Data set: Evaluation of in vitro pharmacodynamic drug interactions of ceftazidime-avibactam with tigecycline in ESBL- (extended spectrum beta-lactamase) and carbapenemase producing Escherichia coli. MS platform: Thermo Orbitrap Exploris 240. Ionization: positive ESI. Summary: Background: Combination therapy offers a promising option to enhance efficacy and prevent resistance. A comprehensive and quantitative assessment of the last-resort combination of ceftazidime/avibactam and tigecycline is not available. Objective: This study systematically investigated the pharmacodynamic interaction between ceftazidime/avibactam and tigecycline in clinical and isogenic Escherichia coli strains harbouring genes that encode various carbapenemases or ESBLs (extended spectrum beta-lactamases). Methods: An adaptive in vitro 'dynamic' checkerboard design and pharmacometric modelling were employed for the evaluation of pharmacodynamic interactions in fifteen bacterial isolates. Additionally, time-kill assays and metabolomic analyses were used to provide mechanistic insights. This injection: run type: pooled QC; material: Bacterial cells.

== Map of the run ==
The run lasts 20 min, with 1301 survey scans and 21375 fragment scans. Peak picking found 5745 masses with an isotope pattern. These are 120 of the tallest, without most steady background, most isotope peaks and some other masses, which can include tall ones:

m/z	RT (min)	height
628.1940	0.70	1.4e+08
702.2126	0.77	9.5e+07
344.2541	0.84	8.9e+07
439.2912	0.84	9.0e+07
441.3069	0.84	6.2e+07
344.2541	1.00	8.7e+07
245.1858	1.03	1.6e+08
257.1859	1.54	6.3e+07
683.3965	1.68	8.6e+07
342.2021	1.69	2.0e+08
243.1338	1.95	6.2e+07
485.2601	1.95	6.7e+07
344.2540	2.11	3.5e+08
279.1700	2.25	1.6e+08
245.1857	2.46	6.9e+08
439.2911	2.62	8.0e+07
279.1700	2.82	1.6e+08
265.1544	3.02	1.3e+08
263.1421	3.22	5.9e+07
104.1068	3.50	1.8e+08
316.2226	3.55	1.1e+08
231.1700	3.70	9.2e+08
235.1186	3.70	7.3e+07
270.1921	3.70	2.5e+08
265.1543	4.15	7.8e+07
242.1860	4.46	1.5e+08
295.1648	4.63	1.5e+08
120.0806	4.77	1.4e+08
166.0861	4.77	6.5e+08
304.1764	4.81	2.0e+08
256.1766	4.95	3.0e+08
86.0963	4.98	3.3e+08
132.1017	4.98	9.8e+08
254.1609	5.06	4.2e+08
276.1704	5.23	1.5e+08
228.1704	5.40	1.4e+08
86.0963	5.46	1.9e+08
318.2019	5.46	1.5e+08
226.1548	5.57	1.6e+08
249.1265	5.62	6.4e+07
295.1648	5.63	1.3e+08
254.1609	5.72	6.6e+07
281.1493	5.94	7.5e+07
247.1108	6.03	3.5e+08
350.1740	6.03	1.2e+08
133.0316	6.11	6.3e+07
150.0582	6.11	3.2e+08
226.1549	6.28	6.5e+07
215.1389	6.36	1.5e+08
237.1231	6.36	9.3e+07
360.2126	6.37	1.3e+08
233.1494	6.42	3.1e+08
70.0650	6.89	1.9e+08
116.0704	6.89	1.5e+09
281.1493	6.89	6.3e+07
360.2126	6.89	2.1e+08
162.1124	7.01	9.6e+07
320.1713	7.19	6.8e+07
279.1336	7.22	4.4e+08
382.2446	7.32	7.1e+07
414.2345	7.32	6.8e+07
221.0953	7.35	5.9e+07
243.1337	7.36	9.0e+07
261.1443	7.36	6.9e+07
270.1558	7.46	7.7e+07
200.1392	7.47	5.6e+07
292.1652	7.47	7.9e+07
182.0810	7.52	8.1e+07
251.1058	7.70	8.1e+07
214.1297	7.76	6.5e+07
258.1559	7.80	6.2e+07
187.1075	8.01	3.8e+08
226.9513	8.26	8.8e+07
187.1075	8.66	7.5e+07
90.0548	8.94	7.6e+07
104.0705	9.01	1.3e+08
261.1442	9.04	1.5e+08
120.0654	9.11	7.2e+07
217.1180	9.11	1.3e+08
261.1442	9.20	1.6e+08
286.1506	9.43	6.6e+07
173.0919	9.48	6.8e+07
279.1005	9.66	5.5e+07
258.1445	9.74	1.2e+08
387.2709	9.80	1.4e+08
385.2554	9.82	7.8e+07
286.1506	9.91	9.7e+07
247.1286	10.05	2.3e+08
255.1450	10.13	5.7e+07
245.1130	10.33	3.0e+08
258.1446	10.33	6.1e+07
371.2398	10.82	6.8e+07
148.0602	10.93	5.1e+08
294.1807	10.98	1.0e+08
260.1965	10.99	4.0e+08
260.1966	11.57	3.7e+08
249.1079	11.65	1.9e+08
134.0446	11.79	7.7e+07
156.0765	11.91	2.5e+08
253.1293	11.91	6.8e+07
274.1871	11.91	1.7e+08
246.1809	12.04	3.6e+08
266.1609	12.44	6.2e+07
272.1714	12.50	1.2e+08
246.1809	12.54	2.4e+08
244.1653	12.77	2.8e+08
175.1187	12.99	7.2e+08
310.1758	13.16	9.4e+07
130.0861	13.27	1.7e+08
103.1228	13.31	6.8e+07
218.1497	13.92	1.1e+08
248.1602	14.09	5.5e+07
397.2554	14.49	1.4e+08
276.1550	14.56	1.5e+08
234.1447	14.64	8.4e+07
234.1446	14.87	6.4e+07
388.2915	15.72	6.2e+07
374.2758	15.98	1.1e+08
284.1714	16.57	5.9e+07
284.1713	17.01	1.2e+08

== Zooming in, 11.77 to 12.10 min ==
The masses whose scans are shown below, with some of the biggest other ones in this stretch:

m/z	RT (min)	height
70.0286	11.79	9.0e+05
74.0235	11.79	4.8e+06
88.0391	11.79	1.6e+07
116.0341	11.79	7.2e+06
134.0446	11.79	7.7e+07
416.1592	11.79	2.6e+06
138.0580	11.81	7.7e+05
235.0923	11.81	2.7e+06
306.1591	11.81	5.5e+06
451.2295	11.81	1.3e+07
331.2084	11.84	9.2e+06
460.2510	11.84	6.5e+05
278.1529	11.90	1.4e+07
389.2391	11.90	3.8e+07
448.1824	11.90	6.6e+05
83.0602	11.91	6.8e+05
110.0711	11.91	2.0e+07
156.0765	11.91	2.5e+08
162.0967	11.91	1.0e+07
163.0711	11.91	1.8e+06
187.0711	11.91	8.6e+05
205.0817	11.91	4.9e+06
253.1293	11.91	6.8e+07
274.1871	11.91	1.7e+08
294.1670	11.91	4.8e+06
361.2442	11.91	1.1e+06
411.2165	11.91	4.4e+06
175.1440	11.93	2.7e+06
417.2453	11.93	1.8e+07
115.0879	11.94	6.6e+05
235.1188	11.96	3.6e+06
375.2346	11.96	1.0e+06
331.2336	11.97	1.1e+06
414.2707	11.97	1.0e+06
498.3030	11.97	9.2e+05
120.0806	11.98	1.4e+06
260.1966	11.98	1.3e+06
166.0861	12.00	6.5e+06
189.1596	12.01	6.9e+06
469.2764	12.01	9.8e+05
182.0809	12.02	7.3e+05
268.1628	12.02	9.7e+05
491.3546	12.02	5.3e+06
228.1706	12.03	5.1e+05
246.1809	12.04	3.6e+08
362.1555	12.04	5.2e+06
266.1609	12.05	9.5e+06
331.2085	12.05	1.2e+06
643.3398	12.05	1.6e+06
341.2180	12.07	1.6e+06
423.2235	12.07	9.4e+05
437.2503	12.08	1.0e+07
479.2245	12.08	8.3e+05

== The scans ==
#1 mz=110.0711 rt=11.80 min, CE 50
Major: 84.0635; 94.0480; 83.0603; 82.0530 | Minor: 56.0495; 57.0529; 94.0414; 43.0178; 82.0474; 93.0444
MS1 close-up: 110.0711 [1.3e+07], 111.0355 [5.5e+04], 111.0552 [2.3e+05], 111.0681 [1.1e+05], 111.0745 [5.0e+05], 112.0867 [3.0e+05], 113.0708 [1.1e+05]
Ion formula C5H8N3+; adduct and structure open. May be an in-source fragment. Much of the strong signal is not assigned to this ion.

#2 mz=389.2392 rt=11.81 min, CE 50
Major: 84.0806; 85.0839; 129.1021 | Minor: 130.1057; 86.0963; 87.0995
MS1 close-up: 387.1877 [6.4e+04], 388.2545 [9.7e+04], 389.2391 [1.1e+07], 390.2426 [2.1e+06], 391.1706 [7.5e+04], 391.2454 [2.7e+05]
[M+H]+ of C17H32N4O6; a weak lead is Lys-Ile-Glu, CCC(C)C(NC(=O)C(N)CCCCN)C(=O)NC(CCC(=O)O)C(=O)O or something close to it. Confidence 0.51. Likely class: Polypeptides.
Structure candidates for C17H32N4O6 [M+H]+, most likely first:
  Lys-Ile-Glu, CCC(C)C(NC(=O)C(N)CCCCN)C(=O)NC(CCC(=O)O)C(=O)O: 0.17
  Lys-Leu-Glu, CC(C)CC(NC(=O)C(N)CCCCN)C(=O)NC(CCC(=O)O)C(=O)O: 0.06
  other: 0.77
Peak assignments:
  129.1021: C6H13N2O+
  86.0963: C5H12N+
  84.0806: C5H10N+

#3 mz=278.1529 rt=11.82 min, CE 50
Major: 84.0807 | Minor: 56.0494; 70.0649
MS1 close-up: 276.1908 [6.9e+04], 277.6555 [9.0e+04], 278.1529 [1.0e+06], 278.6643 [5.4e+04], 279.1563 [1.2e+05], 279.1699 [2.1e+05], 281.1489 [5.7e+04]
[M+H]+ of C11H23N3O3S; a weak lead is Lys-Met, CSCCC(NC(=O)C(N)CCCCN)C(=O)O or something close to it. Confidence 0.52. Likely class: Carboxylic acids and derivatives.
Structure candidates for C11H23N3O3S [M+H]+, most likely first:
  Lys-Met, CSCCC(NC(=O)C(N)CCCCN)C(=O)O: 0.43
  methionyllysine, CSCCC(N)C(=O)NC(CCCCN)C(=O)O: 0.05
  other: 0.52
Peak assignments:
  84.0807: C5H10N+ (C6H14N2O3S lost)
  70.0649: C4H8N+
  56.0494: C3H6N+

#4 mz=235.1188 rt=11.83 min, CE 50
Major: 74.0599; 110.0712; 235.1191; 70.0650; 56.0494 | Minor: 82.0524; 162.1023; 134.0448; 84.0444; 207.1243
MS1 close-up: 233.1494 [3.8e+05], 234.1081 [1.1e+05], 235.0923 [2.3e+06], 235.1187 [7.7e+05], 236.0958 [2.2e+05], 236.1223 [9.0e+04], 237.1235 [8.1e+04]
Tentatively Cyclo(his-pro), O=C1C(Cc2cnc[nH]2)N=C(O)C2CCCN12 (C11H14N4O2, [M+H]+). Confidence 0.68. Likely class: Carboxylic acids and derivatives. The spectrum may be mixed.
Structure candidates for C11H14N4O2 [M+H]+, most likely first:
  Cyclo(his-pro), O=C1C(Cc2cnc[nH]2)N=C(O)C2CCCN12: 0.68
  CC1CC2NC(=O)C(Cc3cnc[nH]3)N2C1=O (in silico): 0.04
  other: 0.28
Peak assignments:
  235.1191: precursor
  207.1243: C10H15N4O+ (CO lost)
  162.1023: C9H12N3+ (C2H3NO2 lost)
  110.0712: C5H8N3+ (C6H7NO2 lost)
  84.0444: C4H6NO+ (C7H9N3O lost)
  74.0599: C3H8NO+ (C8H7N3O lost)
  70.0650: C4H8N+ (C7H7N3O2 lost)
  56.0494: C3H6N+ (C8H9N3O2 lost)

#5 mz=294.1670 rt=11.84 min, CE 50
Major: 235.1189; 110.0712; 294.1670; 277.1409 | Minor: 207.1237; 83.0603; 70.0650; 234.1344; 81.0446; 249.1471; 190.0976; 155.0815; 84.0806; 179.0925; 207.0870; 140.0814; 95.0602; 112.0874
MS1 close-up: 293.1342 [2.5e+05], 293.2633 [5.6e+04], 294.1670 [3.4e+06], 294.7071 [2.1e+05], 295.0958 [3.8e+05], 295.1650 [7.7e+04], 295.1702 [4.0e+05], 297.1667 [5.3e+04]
Ion C12H20N7O2+, likely [M+H]+ of C12H19N7O2; structure open. Confidence 0.96. Likely class: Carboxylic acids and derivatives.
Peak assignments:
  294.1670: precursor
  277.1409: C12H17N6O2+ (NH3 lost)
  235.1189: C11H15N4O2+ (CH5N3 lost)
  234.1344: C11H16N5O+ (CH4N2O lost)
  207.1237: C10H15N4O+ (C2H5N3O lost)
  207.0870: C9H11N4O2+ (C3H9N3 lost)
  190.0976: C10H12N3O+ (C2H8N4O lost)
  179.0925: C8H11N4O+ (C4H9N3O lost)
  155.0815: C7H11N2O2+ (C5H9N5 lost)
  140.0814: C6H10N3O+ (C6H10N4O lost)
  112.0874: C5H10N3+ (C7H10N4O2 lost)
  110.0712: C5H8N3+ (C7H12N4O2 lost)
  95.0602: C5H7N2+ (C7H13N5O2 lost)
  84.0806: C5H10N+
  83.0603: C4H7N2+
  81.0446: C4H5N2+
  70.0650: C4H8N+

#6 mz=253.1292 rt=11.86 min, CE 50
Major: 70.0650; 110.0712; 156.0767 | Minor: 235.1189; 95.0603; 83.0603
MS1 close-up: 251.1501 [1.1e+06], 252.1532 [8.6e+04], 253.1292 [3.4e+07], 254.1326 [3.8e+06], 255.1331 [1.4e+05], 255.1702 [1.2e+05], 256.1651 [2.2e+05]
Ion formula C11H17N4O3+; adduct and structure open. Confidence 1.00. Likely class: Carboxylic acids and derivatives.
Peak assignments:
  235.1189: C11H15N4O2+ (H2O lost)
  156.0767: C6H10N3O2+ (C5H7NO lost)
  110.0712: C5H8N3+ (C6H9NO3 lost)
  95.0603: C5H7N2+ (C6H10N2O3 lost)
  83.0603: C4H7N2+ (C7H10N2O3 lost)
  70.0650: C4H8N+ (C7H9N3O3 lost)

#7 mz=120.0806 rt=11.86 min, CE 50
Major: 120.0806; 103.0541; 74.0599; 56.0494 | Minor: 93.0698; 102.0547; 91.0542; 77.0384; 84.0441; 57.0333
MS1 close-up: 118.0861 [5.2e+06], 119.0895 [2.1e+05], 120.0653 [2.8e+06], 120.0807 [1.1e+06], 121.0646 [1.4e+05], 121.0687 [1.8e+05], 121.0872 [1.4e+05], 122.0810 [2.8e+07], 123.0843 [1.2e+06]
Ion formula C8H10N+; adduct and structure open. May be an in-source fragment. Confidence 1.00.
Peak assignments:
  120.0806: precursor
  103.0541: C8H7+ (NH3 lost)
  93.0698: C7H9+ (HCN lost)
  91.0542: C7H7+ (CH3N lost)
  77.0384: C6H5+ (C2H5N lost)
  56.0494: C3H6N+ (C5H4 lost)

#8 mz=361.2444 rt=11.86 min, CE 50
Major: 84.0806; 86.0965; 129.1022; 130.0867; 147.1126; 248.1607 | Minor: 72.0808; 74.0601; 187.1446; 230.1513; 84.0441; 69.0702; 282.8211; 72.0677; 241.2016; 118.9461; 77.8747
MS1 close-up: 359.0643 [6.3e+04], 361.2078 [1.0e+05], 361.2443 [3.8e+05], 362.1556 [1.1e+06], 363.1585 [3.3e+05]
Ion C16H33N4O5+, likely [M+H]+ of C16H32N4O5; structure open. Confidence 0.99. Likely class: Polypeptides.
Structure candidates for C16H32N4O5 [M+H]+, most likely first:
  isoleucylthreonyllysine, CCC(C)C(N)C(=O)NC(C(=O)NC(CCCCN)C(=O)O)C(C)O: 0.47
  leucylthreonyllysine, CC(C)CC(N)C(=O)NC(C(=O)NC(CCCCN)C(=O)O)C(C)O: 0.05
  other: 0.48
Peak assignments:
  248.1607: C10H22N3O4+ (C6H11NO lost)
  241.2016: C12H25N4O+ (C4H8O4 lost)
  187.1446: C9H19N2O2+ (C7H14N2O3 lost)
  147.1126: C6H15N2O2+
  130.0867: C6H12NO2+
  129.1022: C6H13N2O+
  86.0965: C5H12N+
  84.0806: C5H10N+
  84.0441: C4H6NO+
  74.0601: C3H8NO+
  72.0808: C4H10N+
  69.0702: C5H9+

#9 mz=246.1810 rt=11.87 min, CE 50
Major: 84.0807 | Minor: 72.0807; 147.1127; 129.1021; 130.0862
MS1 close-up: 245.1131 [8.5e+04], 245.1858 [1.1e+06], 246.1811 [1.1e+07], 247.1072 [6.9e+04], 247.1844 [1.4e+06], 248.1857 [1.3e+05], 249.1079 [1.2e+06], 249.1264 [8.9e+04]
Ion C11H24N3O3+, likely [M+H]+ of C11H23N3O3; structure open. Confidence 1.00. Likely class: Carboxylic acids and derivatives.
Peak assignments:
  147.1127: C6H15N2O2+ (C5H9NO lost)
  130.0862: C6H12NO2+ (C5H12N2O lost)
  129.1021: C6H13N2O+ (C5H11NO2 lost)
  84.0807: C5H10N+ (C6H14N2O3 lost)
  72.0807: C4H10N+ (C7H14N2O3 lost)

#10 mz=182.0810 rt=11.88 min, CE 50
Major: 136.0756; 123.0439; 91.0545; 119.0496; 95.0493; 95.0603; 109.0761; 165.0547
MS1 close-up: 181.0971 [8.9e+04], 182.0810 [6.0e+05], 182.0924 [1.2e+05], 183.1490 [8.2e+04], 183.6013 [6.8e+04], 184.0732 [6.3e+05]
Putatively Tyrosine (C9H11NO3, [M+H]+): NC(Cc1ccc(O)cc1)C(=O)O. (Organic acids and derivatives / Carboxylic acids and derivatives).
Peak assignments:
  165.0547: C9H9O3+ (NH3 lost)
  136.0756: C8H10NO+ (CH2O2 lost)
  123.0439: C7H7O2+ (C2H5NO lost)
  119.0496: C8H7O+ (CH5NO2 lost)
  95.0493: C6H7O+ (C3H5NO2 lost)
  91.0545: C7H7+ (C2H5NO3 lost)

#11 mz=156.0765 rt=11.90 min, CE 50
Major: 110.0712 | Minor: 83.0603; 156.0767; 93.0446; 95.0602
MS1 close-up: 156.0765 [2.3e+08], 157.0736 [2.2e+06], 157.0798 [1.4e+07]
histidine, C6H9N3O2, [M+H]+, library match (level 2). SMILES NC(Cc1cnc[nH]1)C(=O)O. Class: Organic acids and derivatives / Carboxylic acids and derivatives.
Peak assignments:
  156.0767: precursor
  110.0712: C5H8N3+ histidine immonium
  95.0602: C5H7N2+ (CH3NO2 lost)
  93.0446: C5H5N2+ (CH5NO2 lost)
  83.0603: C4H7N2+ (piece *Cc1cnc[nH]1)

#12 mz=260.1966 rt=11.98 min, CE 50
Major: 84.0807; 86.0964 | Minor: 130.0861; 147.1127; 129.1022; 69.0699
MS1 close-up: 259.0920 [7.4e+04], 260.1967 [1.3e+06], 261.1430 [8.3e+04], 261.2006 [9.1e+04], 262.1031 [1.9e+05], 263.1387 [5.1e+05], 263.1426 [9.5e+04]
Level 2: H-Lys-Leu-OH | C12H25N3O3 | [M+H]+ | CC(C)CC(NC(=O)C(N)CCCCN)C(=O)O The spectrum does not separate it from isoleucyl-lysine (CCC(C)C(N)C(=O)NC(CCCCN)C(=O)O). Belongs to Organic acids and derivatives > Carboxylic acids and derivatives.
Peak assignments:
  147.1127: C6H15N2O2+ (C6H11NO lost)
  130.0861: C6H12NO2+ (C6H14N2O lost)
  129.1022: C6H13N2O+ (C6H13NO2 lost)
  86.0964: C5H12N+ (C7H14N2O3 lost)
  84.0807: C5H10N+ (C7H16N2O3 lost)

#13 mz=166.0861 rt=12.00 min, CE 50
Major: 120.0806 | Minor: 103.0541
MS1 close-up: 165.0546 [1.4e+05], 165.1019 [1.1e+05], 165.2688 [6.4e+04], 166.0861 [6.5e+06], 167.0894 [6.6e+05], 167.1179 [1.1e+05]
[M+H]+, C9H11NO2, NC(Cc1ccccc1)C(=O)O, Phenylalanine [level 2]. Belongs to Carboxylic acids and derivatives.
Peak assignments:
  120.0806: C8H10N+ (CH2O2 lost)
  103.0541: C8H7+ (CH5NO2 lost)

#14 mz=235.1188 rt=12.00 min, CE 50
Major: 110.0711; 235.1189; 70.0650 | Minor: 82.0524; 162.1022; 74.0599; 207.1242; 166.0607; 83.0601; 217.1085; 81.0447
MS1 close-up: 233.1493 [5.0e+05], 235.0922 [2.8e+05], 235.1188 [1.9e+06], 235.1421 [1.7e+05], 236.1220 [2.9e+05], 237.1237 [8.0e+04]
Appears at about the same time as scan 5, whose fragments include this mass, so it may be a piece broken off in the ion source. Without that clue: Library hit: Cyclo(his-pro); C11H14N4O2; [M+H]+; O=C1NC(Cc2cnc[nH]2)C(=O)N2CCCC12. No standard was run, so an isomer is possible. Belongs to Organic acids and derivatives / Carboxylic acids and derivatives.
Peak assignments:
  235.1189: precursor
  217.1085: C11H13N4O+ (H2O lost)
  207.1242: C10H15N4O+ (CO lost)
  166.0607: C7H8N3O2+ (C4H7N lost)
  162.1022: C9H12N3+ (C2H3NO2 lost)
  110.0711: C5H8N3+ (C6H7NO2 lost)
  83.0601: C4H7N2+ (C7H8N2O2 lost)
  81.0447: C4H5N2+ (C7H10N2O2 lost)
  70.0650: C4H8N+ (C7H7N3O2 lost)

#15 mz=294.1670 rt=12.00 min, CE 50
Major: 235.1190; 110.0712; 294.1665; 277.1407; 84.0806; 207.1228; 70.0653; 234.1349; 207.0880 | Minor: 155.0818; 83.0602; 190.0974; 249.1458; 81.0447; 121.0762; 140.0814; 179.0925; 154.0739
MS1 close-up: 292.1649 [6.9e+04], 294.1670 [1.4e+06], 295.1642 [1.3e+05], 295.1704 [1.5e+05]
Ion C12H20N7O2+, likely [M+H]+ of C12H19N7O2; structure open. Confidence 0.96. Likely class: Carboxylic acids and derivatives.
Peak assignments:
  294.1665: precursor
  277.1407: C12H17N6O2+ (NH3 lost)
  249.1458: C11H17N6O+ (CH3NO lost)
  235.1190: C11H15N4O2+ (CH5N3 lost)
  234.1349: C11H16N5O+ (CH4N2O lost)
  207.1228: C8H13N7+•
  207.0880: C9H11N4O2+ (C3H9N3 lost)
  190.0974: C10H12N3O+ (C2H8N4O lost)
  179.0925: C8H11N4O+ (C4H9N3O lost)
  155.0818: C7H11N2O2+ (C5H9N5 lost)
  140.0814: C6H10N3O+ (C6H10N4O lost)
  121.0762: C7H9N2+ (C5H11N5O2 lost)
  110.0712: C5H8N3+ (C7H12N4O2 lost)
  84.0806: C5H10N+
  83.0602: C4H7N2+
  81.0447: C4H5N2+
  70.0653: C4H8N+

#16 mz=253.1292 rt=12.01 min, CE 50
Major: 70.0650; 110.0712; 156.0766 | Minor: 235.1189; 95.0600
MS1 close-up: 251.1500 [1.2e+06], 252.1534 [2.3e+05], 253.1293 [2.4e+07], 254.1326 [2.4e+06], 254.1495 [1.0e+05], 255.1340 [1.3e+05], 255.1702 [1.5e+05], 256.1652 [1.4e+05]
Ion formula C11H17N4O3+; adduct and structure open. Confidence 1.00. Likely class: Carboxylic acids and derivatives.
Peak assignments:
  235.1189: C11H15N4O2+ (H2O lost)
  156.0766: C6H10N3O2+ (C5H7NO lost)
  110.0712: C5H8N3+ (C6H9NO3 lost)
  95.0600: C5H7N2+ (C6H10N2O3 lost)
  70.0650: C4H8N+ (C7H9N3O3 lost)

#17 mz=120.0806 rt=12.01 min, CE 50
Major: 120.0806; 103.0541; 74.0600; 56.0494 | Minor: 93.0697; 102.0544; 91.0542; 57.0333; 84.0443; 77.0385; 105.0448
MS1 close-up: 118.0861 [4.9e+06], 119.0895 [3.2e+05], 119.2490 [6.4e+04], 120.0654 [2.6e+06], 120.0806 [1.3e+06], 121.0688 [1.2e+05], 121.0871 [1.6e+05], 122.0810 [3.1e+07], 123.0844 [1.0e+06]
Ion formula C8H10N+; adduct and structure open. May be an in-source fragment. Confidence 1.00.
Peak assignments:
  120.0806: precursor
  103.0541: C8H7+ (NH3 lost)
  93.0697: C7H9+ (HCN lost)
  91.0542: C7H7+ (CH3N lost)
  77.0385: C6H5+ (C2H5N lost)
  56.0494: C3H6N+ (C5H4 lost)

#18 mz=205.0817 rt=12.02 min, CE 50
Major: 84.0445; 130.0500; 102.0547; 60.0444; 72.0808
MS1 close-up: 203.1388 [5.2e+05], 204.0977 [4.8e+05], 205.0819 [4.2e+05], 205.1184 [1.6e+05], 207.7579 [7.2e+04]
Ion C7H13N2O5+, likely [M+H]+ of C7H12N2O5; structure open. Confidence 0.91. Likely class: Carboxylic acids and derivatives.
Structure candidates for C7H12N2O5 [M+H]+, most likely first:
  glycyl-glutamate, NCC(=O)NC(CCC(=O)O)C(=O)O: 0.40
  Glutamylglycine, NC(CCC(=O)NCC(=O)O)C(=O)O: 0.08
  NC(CCC(=O)O)C(=O)NCC(=O)O: 0.06
  other: 0.46
Peak assignments:
  130.0500: C5H8NO3+ (C2H5NO2 lost)
  102.0547: C4H8NO2+ (C3H5NO3 lost)
  84.0445: C4H6NO+ (C3H7NO4 lost)
  72.0808: C4H10N+ (C3H3NO5 lost)
  60.0444: C2H6NO+ (C5H7NO4 lost)

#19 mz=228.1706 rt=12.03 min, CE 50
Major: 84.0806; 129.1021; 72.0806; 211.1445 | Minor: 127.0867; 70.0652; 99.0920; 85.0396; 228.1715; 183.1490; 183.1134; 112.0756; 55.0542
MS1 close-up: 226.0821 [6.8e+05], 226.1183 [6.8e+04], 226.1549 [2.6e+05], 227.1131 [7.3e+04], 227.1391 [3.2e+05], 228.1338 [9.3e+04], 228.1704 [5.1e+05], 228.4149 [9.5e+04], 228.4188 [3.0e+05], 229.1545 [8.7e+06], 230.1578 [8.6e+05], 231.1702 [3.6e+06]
Ion formula C11H22N3O2+; adduct and structure open. Confidence 0.98. Likely class: Carboxylic acids and derivatives.
Peak assignments:
  228.1715: precursor
  211.1445: C11H19N2O2+ (NH3 lost)
  183.1490: C10H19N2O+ (CH3NO lost)
  183.1134: C9H15N2O2+ (C2H7N lost)
  129.1021: C6H13N2O+ (C5H9NO lost)
  127.0867: C6H11N2O+ (C5H11NO lost)
  112.0756: C6H10NO+ (C5H12N2O lost)
  99.0920: C5H11N2+ (C6H11NO2 lost)
  85.0396: C3H5N2O+ (C8H17NO lost)
  84.0806: C5H10N+ (C6H12N2O2 lost)
  72.0806: C4H10N+ (C7H12N2O2 lost)
  70.0652: C4H8N+ (C7H14N2O2 lost)
  55.0542: C4H7+ (C7H15N3O2 lost)

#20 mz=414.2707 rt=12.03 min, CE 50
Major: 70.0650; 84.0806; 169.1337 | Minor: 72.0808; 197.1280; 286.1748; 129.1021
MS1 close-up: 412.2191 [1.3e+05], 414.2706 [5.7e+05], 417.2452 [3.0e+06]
Ion C19H36N5O5+, likely [M+H]+ of C19H35N5O5; structure open. Confidence 1.00. Likely class: Polypeptides.
Structure candidates for C19H35N5O5 [M+H]+, most likely first:
  CC(NC(=O)C(NC(=O)C1CCCN1C(=O)C(N)CCCCN)C(C)C)C(=O)O (in silico): 0.20
  other: 0.80
Peak assignments:
  197.1280: C10H17N2O2+
  169.1337: C9H17N2O+
  129.1021: C6H13N2O+
  84.0806: C5H10N+
  72.0808: C4H10N+
  70.0650: C4H8N+

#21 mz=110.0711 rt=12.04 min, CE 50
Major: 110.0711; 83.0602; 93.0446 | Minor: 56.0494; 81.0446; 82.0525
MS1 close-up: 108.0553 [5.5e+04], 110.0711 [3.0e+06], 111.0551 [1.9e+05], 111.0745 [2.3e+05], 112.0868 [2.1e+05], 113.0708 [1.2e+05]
Comes out with scan 11, whose fragments include this mass, so it may be a piece broken off in the ion source. From this scan alone: Ion formula C5H8N3+; adduct and structure open. May be an in-source fragment. Confidence 1.00.
Peak assignments:
  110.0711: precursor
  93.0446: C5H5N2+ (NH3 lost)
  83.0602: C4H7N2+ (HCN lost)
  81.0446: C4H5N2+ (CH3N lost)
  56.0494: C3H6N+ (C2H2N2 lost)

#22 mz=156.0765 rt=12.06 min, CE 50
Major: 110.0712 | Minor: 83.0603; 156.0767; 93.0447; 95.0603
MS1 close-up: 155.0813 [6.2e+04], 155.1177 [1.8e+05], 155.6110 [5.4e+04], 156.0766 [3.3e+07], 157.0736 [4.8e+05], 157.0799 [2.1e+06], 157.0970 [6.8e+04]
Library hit: histidine; C6H9N3O2; [M+H]+; NC(Cc1cnc[nH]1)C(=O)O. Class: Organic acids and derivatives > Carboxylic acids and derivatives.
Peak assignments:
  156.0767: precursor
  110.0712: C5H8N3+ histidine immonium
  95.0603: C5H7N2+ (CH3NO2 lost)
  93.0447: C5H5N2+ (CH5NO2 lost)
  83.0603: C4H7N2+ (piece *Cc1cnc[nH]1)

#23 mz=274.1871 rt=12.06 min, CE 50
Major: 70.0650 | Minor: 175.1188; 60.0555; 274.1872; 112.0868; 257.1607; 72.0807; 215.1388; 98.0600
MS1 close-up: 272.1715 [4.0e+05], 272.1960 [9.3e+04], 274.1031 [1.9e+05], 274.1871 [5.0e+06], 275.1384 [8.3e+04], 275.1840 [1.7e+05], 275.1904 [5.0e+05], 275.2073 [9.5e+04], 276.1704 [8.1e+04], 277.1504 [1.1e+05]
Ion formula C11H24N5O3+; adduct and structure open. Confidence 1.00. Likely class: Carboxylic acids and derivatives.
Peak assignments:
  274.1872: precursor
  257.1607: C11H21N4O3+ (NH3 lost)
  215.1388: C10H19N2O3+ (CH5N3 lost)
  175.1188: C6H15N4O2+ (C5H9NO lost)
  112.0868: C5H10N3+ (C6H14N2O3 lost)
  98.0600: C5H8NO+ (C6H16N4O2 lost)
  72.0807: C4H10N+
  70.0650: C4H8N+

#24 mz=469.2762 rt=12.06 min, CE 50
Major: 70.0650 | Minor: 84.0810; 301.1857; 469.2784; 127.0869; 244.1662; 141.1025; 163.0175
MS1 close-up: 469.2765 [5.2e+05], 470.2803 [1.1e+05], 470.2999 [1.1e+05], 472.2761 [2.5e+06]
Ion C21H37N6O6+, likely [M+H]+ of C21H36N6O6; structure open. Confidence 0.98. Likely class: Polypeptides.
Structure candidates for C21H36N6O6 [M+H]+, most likely first:
  CC(NC(=O)C1CCCN1)C(=O)NCC(=O)N1CCCC1C(=O)NC(CCCCN)C(=O)O (in silico): 0.22
  other: 0.78
Peak assignments:
  469.2784: precursor
  244.1662: C11H22N3O3+
  141.1025: C7H13N2O+
  127.0869: C6H11N2O+
  84.0810: C5H10N+
  70.0650: C4H8N+

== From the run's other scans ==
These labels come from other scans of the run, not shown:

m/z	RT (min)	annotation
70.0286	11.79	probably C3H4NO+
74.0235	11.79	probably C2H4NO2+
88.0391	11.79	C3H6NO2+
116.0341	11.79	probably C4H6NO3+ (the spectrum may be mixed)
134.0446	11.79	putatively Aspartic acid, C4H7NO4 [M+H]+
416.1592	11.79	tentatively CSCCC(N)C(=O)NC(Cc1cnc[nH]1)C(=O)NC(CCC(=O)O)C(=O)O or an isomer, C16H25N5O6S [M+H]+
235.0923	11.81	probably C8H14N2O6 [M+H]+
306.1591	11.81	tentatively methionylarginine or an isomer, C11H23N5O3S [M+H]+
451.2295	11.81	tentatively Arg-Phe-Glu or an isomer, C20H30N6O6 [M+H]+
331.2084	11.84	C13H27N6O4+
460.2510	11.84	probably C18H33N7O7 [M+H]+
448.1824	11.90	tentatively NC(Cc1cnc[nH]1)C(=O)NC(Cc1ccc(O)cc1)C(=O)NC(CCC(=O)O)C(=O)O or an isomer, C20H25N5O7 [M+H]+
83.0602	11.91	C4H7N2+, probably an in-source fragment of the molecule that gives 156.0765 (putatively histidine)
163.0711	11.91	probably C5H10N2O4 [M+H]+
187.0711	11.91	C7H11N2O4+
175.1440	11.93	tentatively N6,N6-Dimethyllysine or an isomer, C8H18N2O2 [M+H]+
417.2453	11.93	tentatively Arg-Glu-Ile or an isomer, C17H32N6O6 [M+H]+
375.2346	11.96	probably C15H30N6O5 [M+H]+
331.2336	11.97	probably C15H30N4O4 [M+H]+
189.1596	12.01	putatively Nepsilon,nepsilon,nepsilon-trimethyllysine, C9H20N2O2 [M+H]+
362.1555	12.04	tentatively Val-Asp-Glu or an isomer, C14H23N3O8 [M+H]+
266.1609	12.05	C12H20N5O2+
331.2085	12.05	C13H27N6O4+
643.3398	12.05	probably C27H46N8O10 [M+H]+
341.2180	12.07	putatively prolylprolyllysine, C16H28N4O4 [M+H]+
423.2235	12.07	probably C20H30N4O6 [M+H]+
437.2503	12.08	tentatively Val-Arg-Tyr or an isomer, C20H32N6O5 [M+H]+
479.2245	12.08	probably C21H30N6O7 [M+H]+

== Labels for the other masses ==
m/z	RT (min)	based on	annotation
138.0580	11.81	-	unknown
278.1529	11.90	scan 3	tentatively Lys-Met or an isomer, C11H23N3O3S [M+H]+
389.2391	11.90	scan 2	tentatively Lys-Ile-Glu or an isomer, C17H32N4O6 [M+H]+
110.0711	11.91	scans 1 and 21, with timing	C5H8N3+, probably an in-source fragment of the molecule that gives 156.0765 (putatively histidine)
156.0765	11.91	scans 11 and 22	putatively histidine, C6H9N3O2 [M+H]+
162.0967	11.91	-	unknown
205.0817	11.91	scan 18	probably C7H12N2O5 [M+H]+
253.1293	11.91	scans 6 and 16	C11H17N4O3+
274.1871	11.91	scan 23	C11H24N5O3+
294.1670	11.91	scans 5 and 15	probably C12H19N7O2 [M+H]+
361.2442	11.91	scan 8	probably C16H32N4O5 [M+H]+
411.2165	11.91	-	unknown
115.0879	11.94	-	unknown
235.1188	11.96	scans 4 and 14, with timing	putatively Cyclo(his-pro), C11H14N4O2 [M+H]+, though it may just be an in-source fragment of the molecule that gives 294.1670 (C12H19N7O2)
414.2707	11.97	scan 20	probably C19H35N5O5 [M+H]+
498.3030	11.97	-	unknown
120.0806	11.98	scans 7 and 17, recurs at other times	C8H10N+ (perhaps background, or a peak's tail)
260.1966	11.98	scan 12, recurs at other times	putatively H-Lys-Leu-OH or an isomer, C12H25N3O3 [M+H]+ (perhaps background, or a peak's tail)
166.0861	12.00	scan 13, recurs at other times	putatively Phenylalanine, C9H11NO2 [M+H]+ (perhaps background, or a peak's tail)
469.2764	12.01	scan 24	probably C21H36N6O6 [M+H]+
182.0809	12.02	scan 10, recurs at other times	putatively Tyrosine, C9H11NO3 [M+H]+ (perhaps background, or a peak's tail)
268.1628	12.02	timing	probably [M+Na]+ of the molecule that gives 246.1809 (C11H23N3O3)
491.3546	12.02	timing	probably [2M+H]+ of the molecule that gives 246.1809 (C11H23N3O3)
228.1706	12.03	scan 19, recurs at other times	C11H22N3O2+ (perhaps background, or a peak's tail)
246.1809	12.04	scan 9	probably C11H23N3O3 [M+H]+

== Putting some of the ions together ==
- At 11.91 min, 3 masses probably come from one molecule, putatively histidine (C6H9N3O2): 156.0765 [M+H]+, 83.0602 fragment and 110.0711 fragment.
- At 12.04 min, 3 masses probably come from one molecule, C11H23N3O3: 246.1809 [M+H]+, 268.1628 [M+Na]+ and 491.3546 [2M+H]+.